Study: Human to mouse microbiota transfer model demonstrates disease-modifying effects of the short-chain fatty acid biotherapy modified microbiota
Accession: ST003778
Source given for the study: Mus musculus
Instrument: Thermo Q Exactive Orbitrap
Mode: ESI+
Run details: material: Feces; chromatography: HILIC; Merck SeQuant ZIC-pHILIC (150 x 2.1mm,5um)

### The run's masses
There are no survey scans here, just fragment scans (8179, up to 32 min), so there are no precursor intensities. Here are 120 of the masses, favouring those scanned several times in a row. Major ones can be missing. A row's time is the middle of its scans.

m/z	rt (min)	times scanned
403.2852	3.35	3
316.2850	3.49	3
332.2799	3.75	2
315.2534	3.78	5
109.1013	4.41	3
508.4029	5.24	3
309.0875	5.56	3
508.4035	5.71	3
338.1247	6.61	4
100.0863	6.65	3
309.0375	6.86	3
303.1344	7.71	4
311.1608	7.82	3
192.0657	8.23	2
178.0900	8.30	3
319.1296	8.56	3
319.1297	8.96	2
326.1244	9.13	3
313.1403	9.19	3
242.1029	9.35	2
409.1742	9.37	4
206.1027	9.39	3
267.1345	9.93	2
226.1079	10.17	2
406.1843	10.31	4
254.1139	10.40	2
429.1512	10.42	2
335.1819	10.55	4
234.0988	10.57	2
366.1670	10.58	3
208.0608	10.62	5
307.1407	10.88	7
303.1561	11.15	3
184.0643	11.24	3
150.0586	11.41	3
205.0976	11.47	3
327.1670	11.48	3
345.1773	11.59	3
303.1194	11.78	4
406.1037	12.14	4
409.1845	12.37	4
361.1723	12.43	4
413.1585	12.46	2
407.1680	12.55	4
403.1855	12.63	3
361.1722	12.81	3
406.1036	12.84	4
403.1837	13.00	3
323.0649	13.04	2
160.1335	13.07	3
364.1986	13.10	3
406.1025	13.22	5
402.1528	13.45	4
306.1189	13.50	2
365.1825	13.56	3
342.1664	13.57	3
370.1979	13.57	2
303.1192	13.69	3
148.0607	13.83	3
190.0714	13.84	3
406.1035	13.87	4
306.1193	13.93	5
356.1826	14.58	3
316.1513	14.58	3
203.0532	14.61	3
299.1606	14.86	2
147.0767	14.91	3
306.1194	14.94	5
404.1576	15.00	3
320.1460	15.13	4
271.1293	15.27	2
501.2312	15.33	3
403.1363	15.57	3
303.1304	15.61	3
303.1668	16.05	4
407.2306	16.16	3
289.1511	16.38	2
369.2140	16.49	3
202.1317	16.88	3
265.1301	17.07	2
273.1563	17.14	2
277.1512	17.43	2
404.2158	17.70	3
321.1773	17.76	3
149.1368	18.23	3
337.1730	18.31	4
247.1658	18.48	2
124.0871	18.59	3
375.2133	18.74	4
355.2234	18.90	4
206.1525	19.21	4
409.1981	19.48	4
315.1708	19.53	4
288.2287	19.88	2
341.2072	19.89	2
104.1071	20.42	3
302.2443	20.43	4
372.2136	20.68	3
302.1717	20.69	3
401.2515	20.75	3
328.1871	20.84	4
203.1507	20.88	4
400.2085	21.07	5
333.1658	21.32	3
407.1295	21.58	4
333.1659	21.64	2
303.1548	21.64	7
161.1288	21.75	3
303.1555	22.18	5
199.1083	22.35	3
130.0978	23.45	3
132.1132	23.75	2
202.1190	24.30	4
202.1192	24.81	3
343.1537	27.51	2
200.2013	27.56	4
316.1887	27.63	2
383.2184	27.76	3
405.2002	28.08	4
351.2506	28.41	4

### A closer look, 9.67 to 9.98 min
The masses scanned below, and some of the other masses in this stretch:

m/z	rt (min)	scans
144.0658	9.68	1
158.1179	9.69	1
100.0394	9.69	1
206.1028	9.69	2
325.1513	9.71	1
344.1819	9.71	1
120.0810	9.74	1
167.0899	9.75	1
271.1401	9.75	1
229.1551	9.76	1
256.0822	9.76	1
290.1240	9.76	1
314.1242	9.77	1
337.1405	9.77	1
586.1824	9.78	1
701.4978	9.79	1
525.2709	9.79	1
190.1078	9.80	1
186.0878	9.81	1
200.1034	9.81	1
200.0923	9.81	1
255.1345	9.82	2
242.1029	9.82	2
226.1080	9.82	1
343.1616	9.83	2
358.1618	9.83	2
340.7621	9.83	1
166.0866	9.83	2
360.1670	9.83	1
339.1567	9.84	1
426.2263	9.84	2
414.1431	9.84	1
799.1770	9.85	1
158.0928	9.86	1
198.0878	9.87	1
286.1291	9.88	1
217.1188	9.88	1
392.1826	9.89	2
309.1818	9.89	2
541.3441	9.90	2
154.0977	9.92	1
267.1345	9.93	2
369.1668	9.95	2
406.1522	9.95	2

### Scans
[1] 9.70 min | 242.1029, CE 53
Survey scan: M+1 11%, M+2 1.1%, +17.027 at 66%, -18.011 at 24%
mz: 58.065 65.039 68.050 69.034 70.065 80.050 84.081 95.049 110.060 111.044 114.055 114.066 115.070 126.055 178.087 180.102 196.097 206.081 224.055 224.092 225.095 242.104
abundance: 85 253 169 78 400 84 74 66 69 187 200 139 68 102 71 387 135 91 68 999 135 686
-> C11H16NO5+; most likely C11H15NO5 as [M+H]+. No structure assigned. Confidence 0.71. Class: Carboxylic acids and derivatives.
Assigned peaks:
242.104 = C11H16NO5+ (precursor)
224.092 = C11H14NO4+ (H2O lost)
206.081 = C11H12NO3+ (2 H2O lost)
196.097 = C10H14NO3+ (CH2O2 lost)
180.102 = C10H14NO2+ (CH2O3 lost)
178.087 = C10H12NO2+ (CH2O2 + H2O lost)
126.055 = C6H8NO2+
114.055 = C5H8NO2+
111.044 = C6H7O2+
110.060 = C6H8NO+
95.049 = C6H7O+
84.081 = C5H10N+
80.050 = C5H6N+
70.065 = C4H8N+
69.034 = C4H5O+
68.050 = C4H6N+
65.039 = C5H5+
58.065 = C3H8N+

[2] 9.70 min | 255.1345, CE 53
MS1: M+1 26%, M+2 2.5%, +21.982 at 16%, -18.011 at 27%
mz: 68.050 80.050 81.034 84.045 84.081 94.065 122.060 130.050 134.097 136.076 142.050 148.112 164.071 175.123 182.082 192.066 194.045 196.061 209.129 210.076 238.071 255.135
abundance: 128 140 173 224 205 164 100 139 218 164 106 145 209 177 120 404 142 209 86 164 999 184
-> Ion formula probably C12H19N2O4+. Confidence 0.86.
Assigned peaks:
255.135 = C12H19N2O4+ (precursor)
210.076 = C10H12NO4+ (C2H7N lost)
209.129 = C11H17N2O2+ (CH2O2 lost)
196.061 = C9H10NO4+ (C3H9N lost)
192.066 = C10H10NO3+
182.082 = C9H12NO3+ (C3H7NO lost)
175.123 = C11H15N2+ (CH4O4 lost)
164.071 = C9H10NO2+ (C3H9NO2 lost)
148.112 = C10H14N+
142.050 = C6H8NO3+
136.076 = C8H10NO+
134.097 = C9H12N+
130.050 = C5H8NO3+
122.060 = C7H8NO+
94.065 = C6H8N+
84.081 = C5H10N+
84.045 = C4H6NO+
81.034 = C5H5O+
80.050 = C5H6N+
68.050 = C4H6N+

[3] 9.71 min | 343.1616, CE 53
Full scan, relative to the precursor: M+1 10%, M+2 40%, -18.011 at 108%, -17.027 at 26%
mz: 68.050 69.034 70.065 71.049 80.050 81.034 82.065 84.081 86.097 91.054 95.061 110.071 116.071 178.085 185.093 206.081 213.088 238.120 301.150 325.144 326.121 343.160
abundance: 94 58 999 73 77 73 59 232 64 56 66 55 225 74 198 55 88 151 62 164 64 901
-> Ion formula probably C14H23N4O6+. Another ion of the same compound would help confirm this. Confidence 0.74.
Assigned peaks:
343.160 = C14H23N4O6+ (precursor)
238.120 = C11H16N3O3+
213.088 = C9H13N2O4+
206.081 = C11H12NO3+
185.093 = C8H13N2O3+
116.071 = C5H10NO2+
110.071 = C5H8N3+
95.061 = C5H7N2+
91.054 = C7H7+
86.097 = C5H12N+
84.081 = C5H10N+
82.065 = C5H8N+
81.034 = C5H5O+
80.050 = C5H6N+
71.049 = C4H7O+
70.065 = C4H8N+
69.034 = C4H5O+
68.050 = C4H6N+

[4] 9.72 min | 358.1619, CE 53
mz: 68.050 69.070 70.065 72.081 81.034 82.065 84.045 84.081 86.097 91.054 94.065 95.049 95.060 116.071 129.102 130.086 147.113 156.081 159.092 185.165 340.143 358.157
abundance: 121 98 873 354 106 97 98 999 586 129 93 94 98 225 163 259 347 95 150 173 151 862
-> Low-mass fragments fit 159.092 C10H11N2+, 156.081 C11H10N+, 147.113 C6H15N2O2+, 130.086 C6H12NO2+, 129.102 C6H13N2O+, 116.071 C5H10NO2+, 95.060 C5H7N2+, 95.049 C6H7O+, 94.065 C6H8N+, 91.054 C7H7+, 86.097 C5H12N+, 84.081 C5H10N+, 84.045 C4H6NO+, 82.065 C5H8N+, 81.034 C5H5O+, 72.081 C4H10N+, 70.065 C4H8N+, 69.070 C5H9+, 68.050 C4H6N+. Often a marker: 86.097 (leucine or isoleucine immonium), 84.081 (lysine or pipecolate immonium), 70.065 (proline immonium); isomers are possible. Formula candidates: C15H24N3O7+ 0.32. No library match. The spectrum may be mixed.

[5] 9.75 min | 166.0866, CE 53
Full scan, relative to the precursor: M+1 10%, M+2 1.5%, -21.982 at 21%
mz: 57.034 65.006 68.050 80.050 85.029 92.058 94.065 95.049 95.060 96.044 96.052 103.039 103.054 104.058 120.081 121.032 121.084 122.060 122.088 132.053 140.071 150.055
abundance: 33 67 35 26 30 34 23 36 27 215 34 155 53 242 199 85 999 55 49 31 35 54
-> The ion is C9H12NO2+. Some main peaks are unassigned, so the spectrum may be mixed.

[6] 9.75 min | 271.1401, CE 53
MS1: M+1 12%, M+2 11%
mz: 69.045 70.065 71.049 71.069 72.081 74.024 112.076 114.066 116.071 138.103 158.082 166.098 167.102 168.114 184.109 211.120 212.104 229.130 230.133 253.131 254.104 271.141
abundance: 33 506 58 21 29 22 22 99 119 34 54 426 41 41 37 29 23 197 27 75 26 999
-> C11H19N4O4+; most likely C11H18N4O4 as [M+H]+. No structure assigned. Confidence 0.97.
Assigned peaks:
271.141 = C11H19N4O4+ (precursor)
253.131 = C11H17N4O3+ (H2O lost)
229.130 = C9H17N4O3+ (C2H2O lost)
212.104 = C9H14N3O3+ (C2H5NO lost)
211.120 = C9H15N4O2+ (C2H4O2 lost)
184.109 = C8H14N3O2+ (C3H5NO2 lost)
168.114 = C8H14N3O+
166.098 = C8H12N3O+
158.082 = C7H12NO3+
138.103 = C7H12N3+
116.071 = C5H10NO2+
114.066 = C4H8N3O+
112.076 = C6H10NO+
74.024 = C2H4NO2+
72.081 = C4H10N+
71.049 = C4H7O+
70.065 = C4H8N+
69.045 = C3H5N2+
Ranked candidates for C11H18N4O4 [M+H]+:
CC(=O)NC(CCCN=C1NC(=O)C(C)N1)C(=O)O (in silico) (0.16)
not listed (0.84)

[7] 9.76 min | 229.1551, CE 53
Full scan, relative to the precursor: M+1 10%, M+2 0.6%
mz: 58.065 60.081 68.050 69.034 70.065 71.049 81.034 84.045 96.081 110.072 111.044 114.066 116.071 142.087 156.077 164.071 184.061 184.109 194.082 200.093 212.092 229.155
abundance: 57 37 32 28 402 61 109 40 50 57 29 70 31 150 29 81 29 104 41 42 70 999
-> Ion formula probably C11H21N2O3+. Confidence 0.71.
Assigned peaks:
229.155 = C11H21N2O3+ (precursor)
142.087 = C7H12NO2+ (C4H9NO lost)
116.071 = C5H10NO2+
111.044 = C6H7O2+
96.081 = C6H10N+
84.045 = C4H6NO+
81.034 = C5H5O+
71.049 = C4H7O+
70.065 = C4H8N+
69.034 = C4H5O+
68.050 = C4H6N+
60.081 = C3H10N+
58.065 = C3H8N+

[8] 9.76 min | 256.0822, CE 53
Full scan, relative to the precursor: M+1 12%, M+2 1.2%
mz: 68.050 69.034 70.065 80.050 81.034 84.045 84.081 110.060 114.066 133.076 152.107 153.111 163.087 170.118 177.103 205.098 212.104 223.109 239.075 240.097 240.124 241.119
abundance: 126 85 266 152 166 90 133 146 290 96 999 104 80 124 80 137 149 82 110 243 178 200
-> Losses from the precursor: C6H8O6 to 80.050. Formula candidates: C11H14NO6+ 0.57. If right, neutral C11H13NO6, [M+H]+. If C11H14NO6+: assigned product ions: 110.060 C6H8NO+, 84.081 C5H10N+, 84.045 C4H6NO+, 81.034 C5H5O+, 80.050 C5H6N+, 70.065 C4H8N+, 69.034 C4H5O+, 68.050 C4H6N+. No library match.

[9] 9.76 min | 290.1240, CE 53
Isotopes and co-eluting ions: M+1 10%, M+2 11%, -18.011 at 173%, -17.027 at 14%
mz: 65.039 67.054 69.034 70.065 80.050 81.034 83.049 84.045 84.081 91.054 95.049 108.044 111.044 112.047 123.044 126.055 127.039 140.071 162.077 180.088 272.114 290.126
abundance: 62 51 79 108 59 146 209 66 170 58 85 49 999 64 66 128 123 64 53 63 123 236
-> C12H20NO7+; most likely C12H19NO7 as [M+H]+. No structure assigned. Confidence 0.95.
Assigned peaks:
290.126 = C12H20NO7+ (precursor)
272.114 = C12H18NO6+ (H2O lost)
180.088 = C6H14NO5+
162.077 = C6H12NO4+
140.071 = C7H10NO2+
127.039 = C6H7O3+
126.055 = C6H8NO2+
123.044 = C7H7O2+
111.044 = C6H7O2+
108.044 = C6H6NO+
95.049 = C6H7O+
91.054 = C7H7+
84.081 = C5H10N+
84.045 = C4H6NO+
83.049 = C5H7O+
81.034 = C5H5O+
80.050 = C5H6N+
70.065 = C4H8N+
69.034 = C4H5O+
67.054 = C5H7+
65.039 = C5H5+

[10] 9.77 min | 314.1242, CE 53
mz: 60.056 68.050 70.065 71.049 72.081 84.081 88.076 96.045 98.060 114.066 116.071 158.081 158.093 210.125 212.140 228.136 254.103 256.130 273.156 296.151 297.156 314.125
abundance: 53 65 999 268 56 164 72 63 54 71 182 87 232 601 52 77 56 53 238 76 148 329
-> Ion formula probably C14H20NO7+. The call may need more than this one scan. Confidence 0.84. The spectrum may be mixed.
Assigned peaks:
314.125 = C14H20NO7+ (precursor)
254.103 = C12H16NO5+ (C2H4O2 lost)
210.125 = C12H18O3+•
158.081 = C7H12NO3+
116.071 = C5H10NO2+
98.060 = C5H8NO+
96.045 = C5H6NO+
88.076 = C4H10NO+
84.081 = C5H10N+
72.081 = C4H10N+
71.049 = C4H7O+
70.065 = C4H8N+
68.050 = C4H6N+
Ranked candidates for C14H19NO7 [M+H]+:
O=C(O)C(Cc1ccc(O)cc1)NCC1(O)OCC(O)C1O (in silico) (0.07)
O=C(O)C(Cc1ccc(O)cc1)NCC(=O)C(O)C(O)CO (in silico) (0.05)
not listed (0.88)

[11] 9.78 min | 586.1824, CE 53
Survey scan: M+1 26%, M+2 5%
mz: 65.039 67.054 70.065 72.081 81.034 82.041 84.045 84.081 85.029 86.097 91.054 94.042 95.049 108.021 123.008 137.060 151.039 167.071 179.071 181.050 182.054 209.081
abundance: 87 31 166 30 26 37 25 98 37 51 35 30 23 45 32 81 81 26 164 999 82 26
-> Low-mass fragments fit 137.060 C8H9O2+, 86.097 C5H12N+, 84.081 C5H10N+, 70.065 C4H8N+, 65.039 C5H5+. Often a marker: 70.065 (proline immonium); isomers are possible. Formula candidates: C31H28N3O9+ 0.13. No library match.

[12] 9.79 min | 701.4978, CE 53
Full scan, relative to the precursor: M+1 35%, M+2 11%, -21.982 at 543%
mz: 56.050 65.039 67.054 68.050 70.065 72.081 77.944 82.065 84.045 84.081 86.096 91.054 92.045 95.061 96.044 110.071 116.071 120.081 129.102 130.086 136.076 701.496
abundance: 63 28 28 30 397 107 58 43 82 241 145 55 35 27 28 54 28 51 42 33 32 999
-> Low-mass fragments fit 136.076 C8H10NO+, 130.086 C6H12NO2+, 129.102 C6H13N2O+, 120.081 C8H10N+, 116.071 C5H10NO2+, 110.071 C5H8N3+, 96.044 C5H6NO+, 95.061 C5H7N2+, 91.054 C7H7+, 86.096 C5H12N+, 84.081 C5H10N+, 84.045 C4H6NO+, 82.065 C5H8N+, 72.081 C4H10N+, 70.065 C4H8N+, 68.050 C4H6N+, 67.054 C5H7+, 65.039 C5H5+, 56.050 C3H6N+. Often a marker: 86.096 (leucine or isoleucine immonium), 84.081 (lysine or pipecolate immonium), 84.045 (glutamate or glutamine fragment); isomers are possible. Formula: undetermined. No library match.

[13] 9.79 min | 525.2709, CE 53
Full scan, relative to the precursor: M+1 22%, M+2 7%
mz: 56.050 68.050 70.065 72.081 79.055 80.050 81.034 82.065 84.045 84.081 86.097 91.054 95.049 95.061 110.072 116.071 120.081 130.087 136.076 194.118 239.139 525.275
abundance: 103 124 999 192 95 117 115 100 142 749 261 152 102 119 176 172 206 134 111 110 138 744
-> Low-mass fragments fit 136.076 C8H10NO+, 130.087 C6H12NO2+, 120.081 C8H10N+, 116.071 C5H10NO2+, 110.072 C5H8N3+, 95.061 C5H7N2+, 95.049 C6H7O+, 91.054 C7H7+, 86.097 C5H12N+, 84.081 C5H10N+, 84.045 C4H6NO+, 82.065 C5H8N+, 81.034 C5H5O+, 80.050 C5H6N+, 79.055 C6H7+, 72.081 C4H10N+, 70.065 C4H8N+, 68.050 C4H6N+, 56.050 C3H6N+. Often a marker: 120.081 (phenylalanine immonium), 110.072 (histidine immonium), 91.054 (benzyl or tropylium); isomers are possible. Formula: undetermined. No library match.

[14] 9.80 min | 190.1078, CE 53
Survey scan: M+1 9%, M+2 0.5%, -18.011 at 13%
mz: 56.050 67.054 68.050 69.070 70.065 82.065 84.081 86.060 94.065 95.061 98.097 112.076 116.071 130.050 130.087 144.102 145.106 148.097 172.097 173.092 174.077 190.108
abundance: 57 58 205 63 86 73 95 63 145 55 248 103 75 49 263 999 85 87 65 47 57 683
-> The ion is C8H16NO4+. Confidence 1.00.
Assigned peaks:
190.108 = C8H16NO4+ (precursor)
174.077 = C7H12NO4+ (CH4 lost)
172.097 = C8H14NO3+ (H2O lost)
148.097 = C6H14NO3+ (C2H2O lost)
144.102 = C7H14NO2+ (CH2O2 lost)
130.087 = C6H12NO2+ (C2H4O2 lost)
130.050 = C5H8NO3+ (C3H8O lost)
116.071 = C5H10NO2+ (C3H6O2 lost)
112.076 = C6H10NO+ (C2H6O3 lost)
98.097 = C6H12N+ (C2H4O4 lost)
94.065 = C6H8N+
86.060 = C4H8NO+
84.081 = C5H10N+
82.065 = C5H8N+
70.065 = C4H8N+
69.070 = C5H9+
68.050 = C4H6N+
67.054 = C5H7+
56.050 = C3H6N+

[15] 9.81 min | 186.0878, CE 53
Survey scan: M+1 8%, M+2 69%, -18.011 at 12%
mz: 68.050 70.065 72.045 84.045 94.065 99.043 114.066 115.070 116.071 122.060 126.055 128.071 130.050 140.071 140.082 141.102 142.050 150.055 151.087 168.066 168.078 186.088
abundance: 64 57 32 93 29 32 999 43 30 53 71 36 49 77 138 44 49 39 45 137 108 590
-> C7H12N3O3+; most likely C7H11N3O3 as [M+H]+. No structure assigned. Confidence 0.82.
Assigned peaks:
186.088 = C7H12N3O3+ (precursor)
168.078 = C7H10N3O2+ (H2O lost)
142.050 = C6H8NO3+ (CH4N2 lost)
140.082 = C6H10N3O+ (CH2O2 lost)
130.050 = C5H8NO3+ (C2H4N2 lost)
126.055 = C6H8NO2+ (CH4N2O lost)
114.066 = C4H8N3O+ (C3H4O2 lost)
84.045 = C4H6NO+
70.065 = C4H8N+
68.050 = C4H6N+

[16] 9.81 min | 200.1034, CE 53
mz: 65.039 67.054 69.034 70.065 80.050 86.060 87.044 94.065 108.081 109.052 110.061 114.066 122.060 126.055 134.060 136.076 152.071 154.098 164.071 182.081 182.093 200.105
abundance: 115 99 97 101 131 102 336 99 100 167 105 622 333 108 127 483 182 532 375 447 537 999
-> Ion formula probably C8H14N3O3+. Confidence 0.84. The spectrum may be mixed.
Assigned peaks:
200.105 = C8H14N3O3+ (precursor)
182.093 = C8H12N3O2+ (H2O lost)
154.098 = C7H12N3O+ (CH2O2 lost)
126.055 = C6H8NO2+ (C2H6N2O lost)
122.060 = C7H8NO+ (CH6N2O2 lost)
114.066 = C4H8N3O+ (C4H6O2 lost)
110.061 = C6H8NO+ (C2H6N2O2 lost)
109.052 = C6H7NO+•
108.081 = C7H10N+ (CH4N2O3 lost)
94.065 = C6H8N+
87.044 = C4H7O2+
86.060 = C4H8NO+
80.050 = C5H6N+
70.065 = C4H8N+
69.034 = C4H5O+
67.054 = C5H7+
65.039 = C5H5+

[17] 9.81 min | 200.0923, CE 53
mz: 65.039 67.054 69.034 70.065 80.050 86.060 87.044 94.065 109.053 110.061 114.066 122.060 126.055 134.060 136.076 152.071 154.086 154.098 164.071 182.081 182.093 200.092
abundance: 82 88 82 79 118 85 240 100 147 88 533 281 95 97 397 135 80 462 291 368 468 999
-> The ion is C9H14NO4+. Confidence 0.99. The spectrum may be mixed.
Assigned peaks:
200.092 = C9H14NO4+ (precursor)
182.081 = C9H12NO3+ (H2O lost)
164.071 = C9H10NO2+ (2 H2O lost)
154.086 = C8H12NO2+ (CH2O2 lost)
152.071 = C8H10NO2+ (CH4O2 lost)
136.076 = C8H10NO+ (CH2O2 + H2O lost)
134.060 = C8H8NO+
126.055 = C6H8NO2+ (C3H6O2 lost)
122.060 = C7H8NO+ (C2H6O3 lost)
110.061 = C6H8NO+ (C3H6O3 lost)
109.053 = C6H7NO+•
94.065 = C6H8N+
87.044 = C4H7O2+
86.060 = C4H8NO+
80.050 = C5H6N+
70.065 = C4H8N+
69.034 = C4H5O+
67.054 = C5H7+
65.039 = C5H5+

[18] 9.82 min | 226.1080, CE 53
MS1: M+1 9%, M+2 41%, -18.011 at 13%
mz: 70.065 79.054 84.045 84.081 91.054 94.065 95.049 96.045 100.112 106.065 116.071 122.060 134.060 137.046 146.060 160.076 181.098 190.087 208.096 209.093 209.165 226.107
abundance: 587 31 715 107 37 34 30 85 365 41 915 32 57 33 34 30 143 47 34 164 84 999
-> C11H16NO4+; most likely C11H15NO4 as [M+H]+. No structure assigned. Confidence 0.81.
Assigned peaks:
226.107 = C11H16NO4+ (precursor)
190.087 = C11H12NO2+ (2 H2O lost)
134.060 = C8H8NO+ (C3H8O3 lost)
116.071 = C5H10NO2+
106.065 = C7H8N+
96.045 = C5H6NO+
91.054 = C7H7+
84.081 = C5H10N+
84.045 = C4H6NO+
70.065 = C4H8N+

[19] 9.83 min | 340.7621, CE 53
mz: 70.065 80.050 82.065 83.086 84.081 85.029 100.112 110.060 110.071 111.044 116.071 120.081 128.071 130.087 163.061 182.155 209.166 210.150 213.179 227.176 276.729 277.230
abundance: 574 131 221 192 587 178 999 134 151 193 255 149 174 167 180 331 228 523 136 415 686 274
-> Low-mass fragments fit 130.087 C6H12NO2+, 128.071 C6H10NO2+, 120.081 C8H10N+, 116.071 C5H10NO2+, 111.044 C6H7O2+, 110.071 C5H8N3+, 110.060 C6H8NO+, 100.112 C6H14N+, 85.029 C4H5O2+, 84.081 C5H10N+, 83.086 C6H11+, 82.065 C5H8N+, 80.050 C5H6N+, 70.065 C4H8N+. Often a marker: 110.071 (histidine immonium), 84.081 (lysine or pipecolate immonium), 70.065 (proline immonium); isomers are possible. Formula: undetermined. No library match. The spectrum may be mixed.

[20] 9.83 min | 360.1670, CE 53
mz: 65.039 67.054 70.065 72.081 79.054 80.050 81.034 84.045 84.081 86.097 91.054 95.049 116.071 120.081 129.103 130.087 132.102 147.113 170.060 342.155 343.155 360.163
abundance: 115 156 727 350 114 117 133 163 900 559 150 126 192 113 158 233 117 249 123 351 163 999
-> Formula candidates: C17H22N5O4+ 0.62; C16H26NO8+ 0.37. If right, neutral C17H21N5O4, [M+H]+. If C17H22N5O4+: fragments: 170.060 C11H8NO+, 147.113 C6H15N2O2+, 132.102 C6H14NO2+, 130.087 C6H12NO2+, 129.103 C6H13N2O+, 120.081 C8H10N+, 116.071 C5H10NO2+, 95.049 C6H7O+, 91.054 C7H7+, 86.097 C5H12N+, 84.081 C5H10N+, 84.045 C4H6NO+, 81.034 C5H5O+, 80.050 C5H6N+, 79.054 C6H7+, 72.081 C4H10N+, 70.065 C4H8N+, 67.054 C5H7+, 65.039 C5H5+. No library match. The spectrum may be mixed.

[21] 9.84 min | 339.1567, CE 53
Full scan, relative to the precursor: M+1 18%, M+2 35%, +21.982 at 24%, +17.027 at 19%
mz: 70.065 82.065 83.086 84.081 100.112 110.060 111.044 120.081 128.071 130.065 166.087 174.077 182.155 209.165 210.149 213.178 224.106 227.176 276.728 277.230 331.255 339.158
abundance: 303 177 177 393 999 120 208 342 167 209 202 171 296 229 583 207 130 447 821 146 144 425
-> Low-mass fragments fit 166.087 C9H12NO2+, 130.065 C9H8N+, 128.071 C6H10NO2+, 120.081 C8H10N+, 111.044 C6H7O2+, 110.060 C6H8NO+, 100.112 C6H14N+, 84.081 C5H10N+, 83.086 C6H11+, 82.065 C5H8N+, 70.065 C4H8N+. Often a marker: 130.065 (indole methylene), 120.081 (phenylalanine immonium), 84.081 (lysine or pipecolate immonium); isomers are possible. Formula: undetermined. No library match.

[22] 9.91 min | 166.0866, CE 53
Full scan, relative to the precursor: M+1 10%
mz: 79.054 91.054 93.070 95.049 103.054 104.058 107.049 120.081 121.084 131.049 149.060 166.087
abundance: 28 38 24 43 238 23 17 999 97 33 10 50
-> Phenylalanine, C9H11NO2, [M+H]+, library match (level 2). SMILES c1cccc(CC(N)C(=O)O)c1. Class: Organic acids and derivatives > Carboxylic acids and derivatives.
Assigned peaks:
166.087 = C9H12NO2+ (precursor)
131.049 = C9H7O+ (H2O + NH3 lost)
120.081 = C8H10N+ (CH2O2 lost)
107.049 = C7H7O+ (C2H5NO lost)
103.054 = C8H7+ (CH5NO2 lost)
93.070 = C7H9+ (C2H3NO2 lost)
91.054 = C7H7+ (C2H5NO2 lost)
79.054 = C6H7+ (C3H5NO2 lost)

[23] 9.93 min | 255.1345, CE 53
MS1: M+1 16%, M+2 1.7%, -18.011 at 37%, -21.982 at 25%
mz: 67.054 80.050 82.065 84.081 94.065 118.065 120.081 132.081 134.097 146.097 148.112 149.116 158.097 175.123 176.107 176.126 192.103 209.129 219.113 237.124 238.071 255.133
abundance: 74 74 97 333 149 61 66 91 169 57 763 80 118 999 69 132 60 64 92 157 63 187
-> [M+H]+ of C12H18N2O4; best candidate, uncertain: pyrraline, NC(CCCCn1c(C=O)ccc1CO)C(=O)O. Confidence 0.68.
Assigned peaks:
255.133 = C12H19N2O4+ (precursor)
237.124 = C12H17N2O3+ (H2O lost)
219.113 = C12H15N2O2+ (2 H2O lost)
209.129 = C11H17N2O2+ (CH2O2 lost)
192.103 = C11H14NO2+ (CH5NO2 lost)
176.107 = C11H14NO+ (CH5NO3 lost)
175.123 = C11H15N2+ (CH4O4 lost)
158.097 = C11H12N+
148.112 = C10H14N+
146.097 = C10H12N+
134.097 = C9H12N+
132.081 = C9H10N+
120.081 = C8H10N+
118.065 = C8H8N+
94.065 = C6H8N+
84.081 = C5H10N+
82.065 = C5H8N+
80.050 = C5H6N+
67.054 = C5H7+
Ranked candidates for C12H18N2O4 [M+H]+:
pyrraline, NC(CCCCn1c(C=O)ccc1CO)C(=O)O (0.68)
NC(CCCCc1cc(CO)[nH]c1C=O)C(=O)O (0.04)
not listed (0.28)

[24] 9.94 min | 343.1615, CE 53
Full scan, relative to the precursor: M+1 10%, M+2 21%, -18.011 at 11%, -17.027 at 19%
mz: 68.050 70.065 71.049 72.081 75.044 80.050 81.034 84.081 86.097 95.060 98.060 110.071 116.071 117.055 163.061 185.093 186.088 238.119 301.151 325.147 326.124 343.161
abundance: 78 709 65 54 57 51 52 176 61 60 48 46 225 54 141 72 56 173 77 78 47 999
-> Losses from the precursor: C2H2O to 301.151. Low-mass fragments fit 163.061 C6H11O5+, 117.055 C5H9O3+, 116.071 C5H10NO2+, 110.071 C5H8N3+, 98.060 C5H8NO+, 95.060 C5H7N2+, 86.097 C5H12N+, 84.081 C5H10N+, 81.034 C5H5O+, 80.050 C5H6N+, 75.044 C3H7O2+, 72.081 C4H10N+, 71.049 C4H7O+, 70.065 C4H8N+, 68.050 C4H6N+. Often a marker: 163.061 (hexose oxonium), 84.081 (lysine or pipecolate immonium), 70.065 (proline immonium); isomers are possible. Formula candidates: C14H23N4O6+ 0.49. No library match.

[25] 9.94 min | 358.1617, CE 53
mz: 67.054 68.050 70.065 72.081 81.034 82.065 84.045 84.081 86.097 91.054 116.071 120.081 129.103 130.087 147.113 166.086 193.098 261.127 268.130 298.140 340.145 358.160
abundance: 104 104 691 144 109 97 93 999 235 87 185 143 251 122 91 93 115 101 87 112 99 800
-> Ion formula probably C15H24N3O7+. The call may need more than this one scan. Confidence 0.71. The spectrum may be mixed.
Assigned peaks:
358.160 = C15H24N3O7+ (precursor)
298.140 = C13H20N3O5+ (C2H4O2 lost)
268.130 = C12H18N3O4+ (C3H6O3 lost)
193.098 = C10H13N2O2+
166.086 = C9H12NO2+
147.113 = C6H15N2O2+
130.087 = C6H12NO2+
129.103 = C6H13N2O+
120.081 = C8H10N+
116.071 = C5H10NO2+
91.054 = C7H7+
86.097 = C5H12N+
84.081 = C5H10N+
84.045 = C4H6NO+
82.065 = C5H8N+
81.034 = C5H5O+
72.081 = C4H10N+
70.065 = C4H8N+
68.050 = C4H6N+
67.054 = C5H7+

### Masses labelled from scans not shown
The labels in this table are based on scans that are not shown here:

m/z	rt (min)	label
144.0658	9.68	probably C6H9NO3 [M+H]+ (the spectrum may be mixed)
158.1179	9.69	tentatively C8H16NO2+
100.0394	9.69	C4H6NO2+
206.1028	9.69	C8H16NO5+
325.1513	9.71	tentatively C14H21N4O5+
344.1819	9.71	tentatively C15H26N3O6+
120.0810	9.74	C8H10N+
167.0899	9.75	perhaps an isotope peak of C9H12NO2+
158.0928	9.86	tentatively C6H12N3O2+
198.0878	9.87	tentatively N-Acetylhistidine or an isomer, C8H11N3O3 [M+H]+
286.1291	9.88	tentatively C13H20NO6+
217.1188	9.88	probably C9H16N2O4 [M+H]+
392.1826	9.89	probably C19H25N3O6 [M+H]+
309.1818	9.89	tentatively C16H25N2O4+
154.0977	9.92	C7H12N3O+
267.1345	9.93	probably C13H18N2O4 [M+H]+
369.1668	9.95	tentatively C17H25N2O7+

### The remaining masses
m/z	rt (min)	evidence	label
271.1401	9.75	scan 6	probably C11H18N4O4 [M+H]+
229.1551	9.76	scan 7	tentatively C11H21N2O3+
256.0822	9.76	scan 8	unlabelled
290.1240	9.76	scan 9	probably C12H19NO7 [M+H]+
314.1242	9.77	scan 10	tentatively C14H20NO7+ (the spectrum may be mixed)
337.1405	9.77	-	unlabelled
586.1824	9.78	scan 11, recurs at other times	unlabelled (perhaps background, or a peak's tail)
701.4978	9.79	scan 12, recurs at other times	unlabelled (perhaps background, or a peak's tail)
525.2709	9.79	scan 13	unlabelled
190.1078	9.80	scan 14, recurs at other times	C8H16NO4+ (perhaps background, or a peak's tail)
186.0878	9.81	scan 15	probably C7H11N3O3 [M+H]+
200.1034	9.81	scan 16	tentatively C8H14N3O3+ (the spectrum may be mixed)
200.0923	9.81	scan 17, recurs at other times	C9H14NO4+ (the spectrum may be mixed) (perhaps background, or a peak's tail)
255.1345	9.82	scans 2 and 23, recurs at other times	tentatively pyrraline, C12H18N2O4 [M+H]+ (perhaps background, or a peak's tail)
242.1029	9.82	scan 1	probably C11H15NO5 [M+H]+
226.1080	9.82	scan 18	probably C11H15NO4 [M+H]+
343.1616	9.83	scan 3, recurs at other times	tentatively C14H23N4O6+ (perhaps background, or a peak's tail)
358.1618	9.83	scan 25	tentatively C15H24N3O7+ (the spectrum may be mixed)
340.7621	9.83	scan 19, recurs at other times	unlabelled (perhaps background, or a peak's tail)
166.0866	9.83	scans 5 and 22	putatively Phenylalanine, C9H11NO2 [M+H]+
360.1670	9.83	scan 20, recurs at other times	unlabelled (perhaps background, or a peak's tail)
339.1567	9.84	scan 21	unlabelled
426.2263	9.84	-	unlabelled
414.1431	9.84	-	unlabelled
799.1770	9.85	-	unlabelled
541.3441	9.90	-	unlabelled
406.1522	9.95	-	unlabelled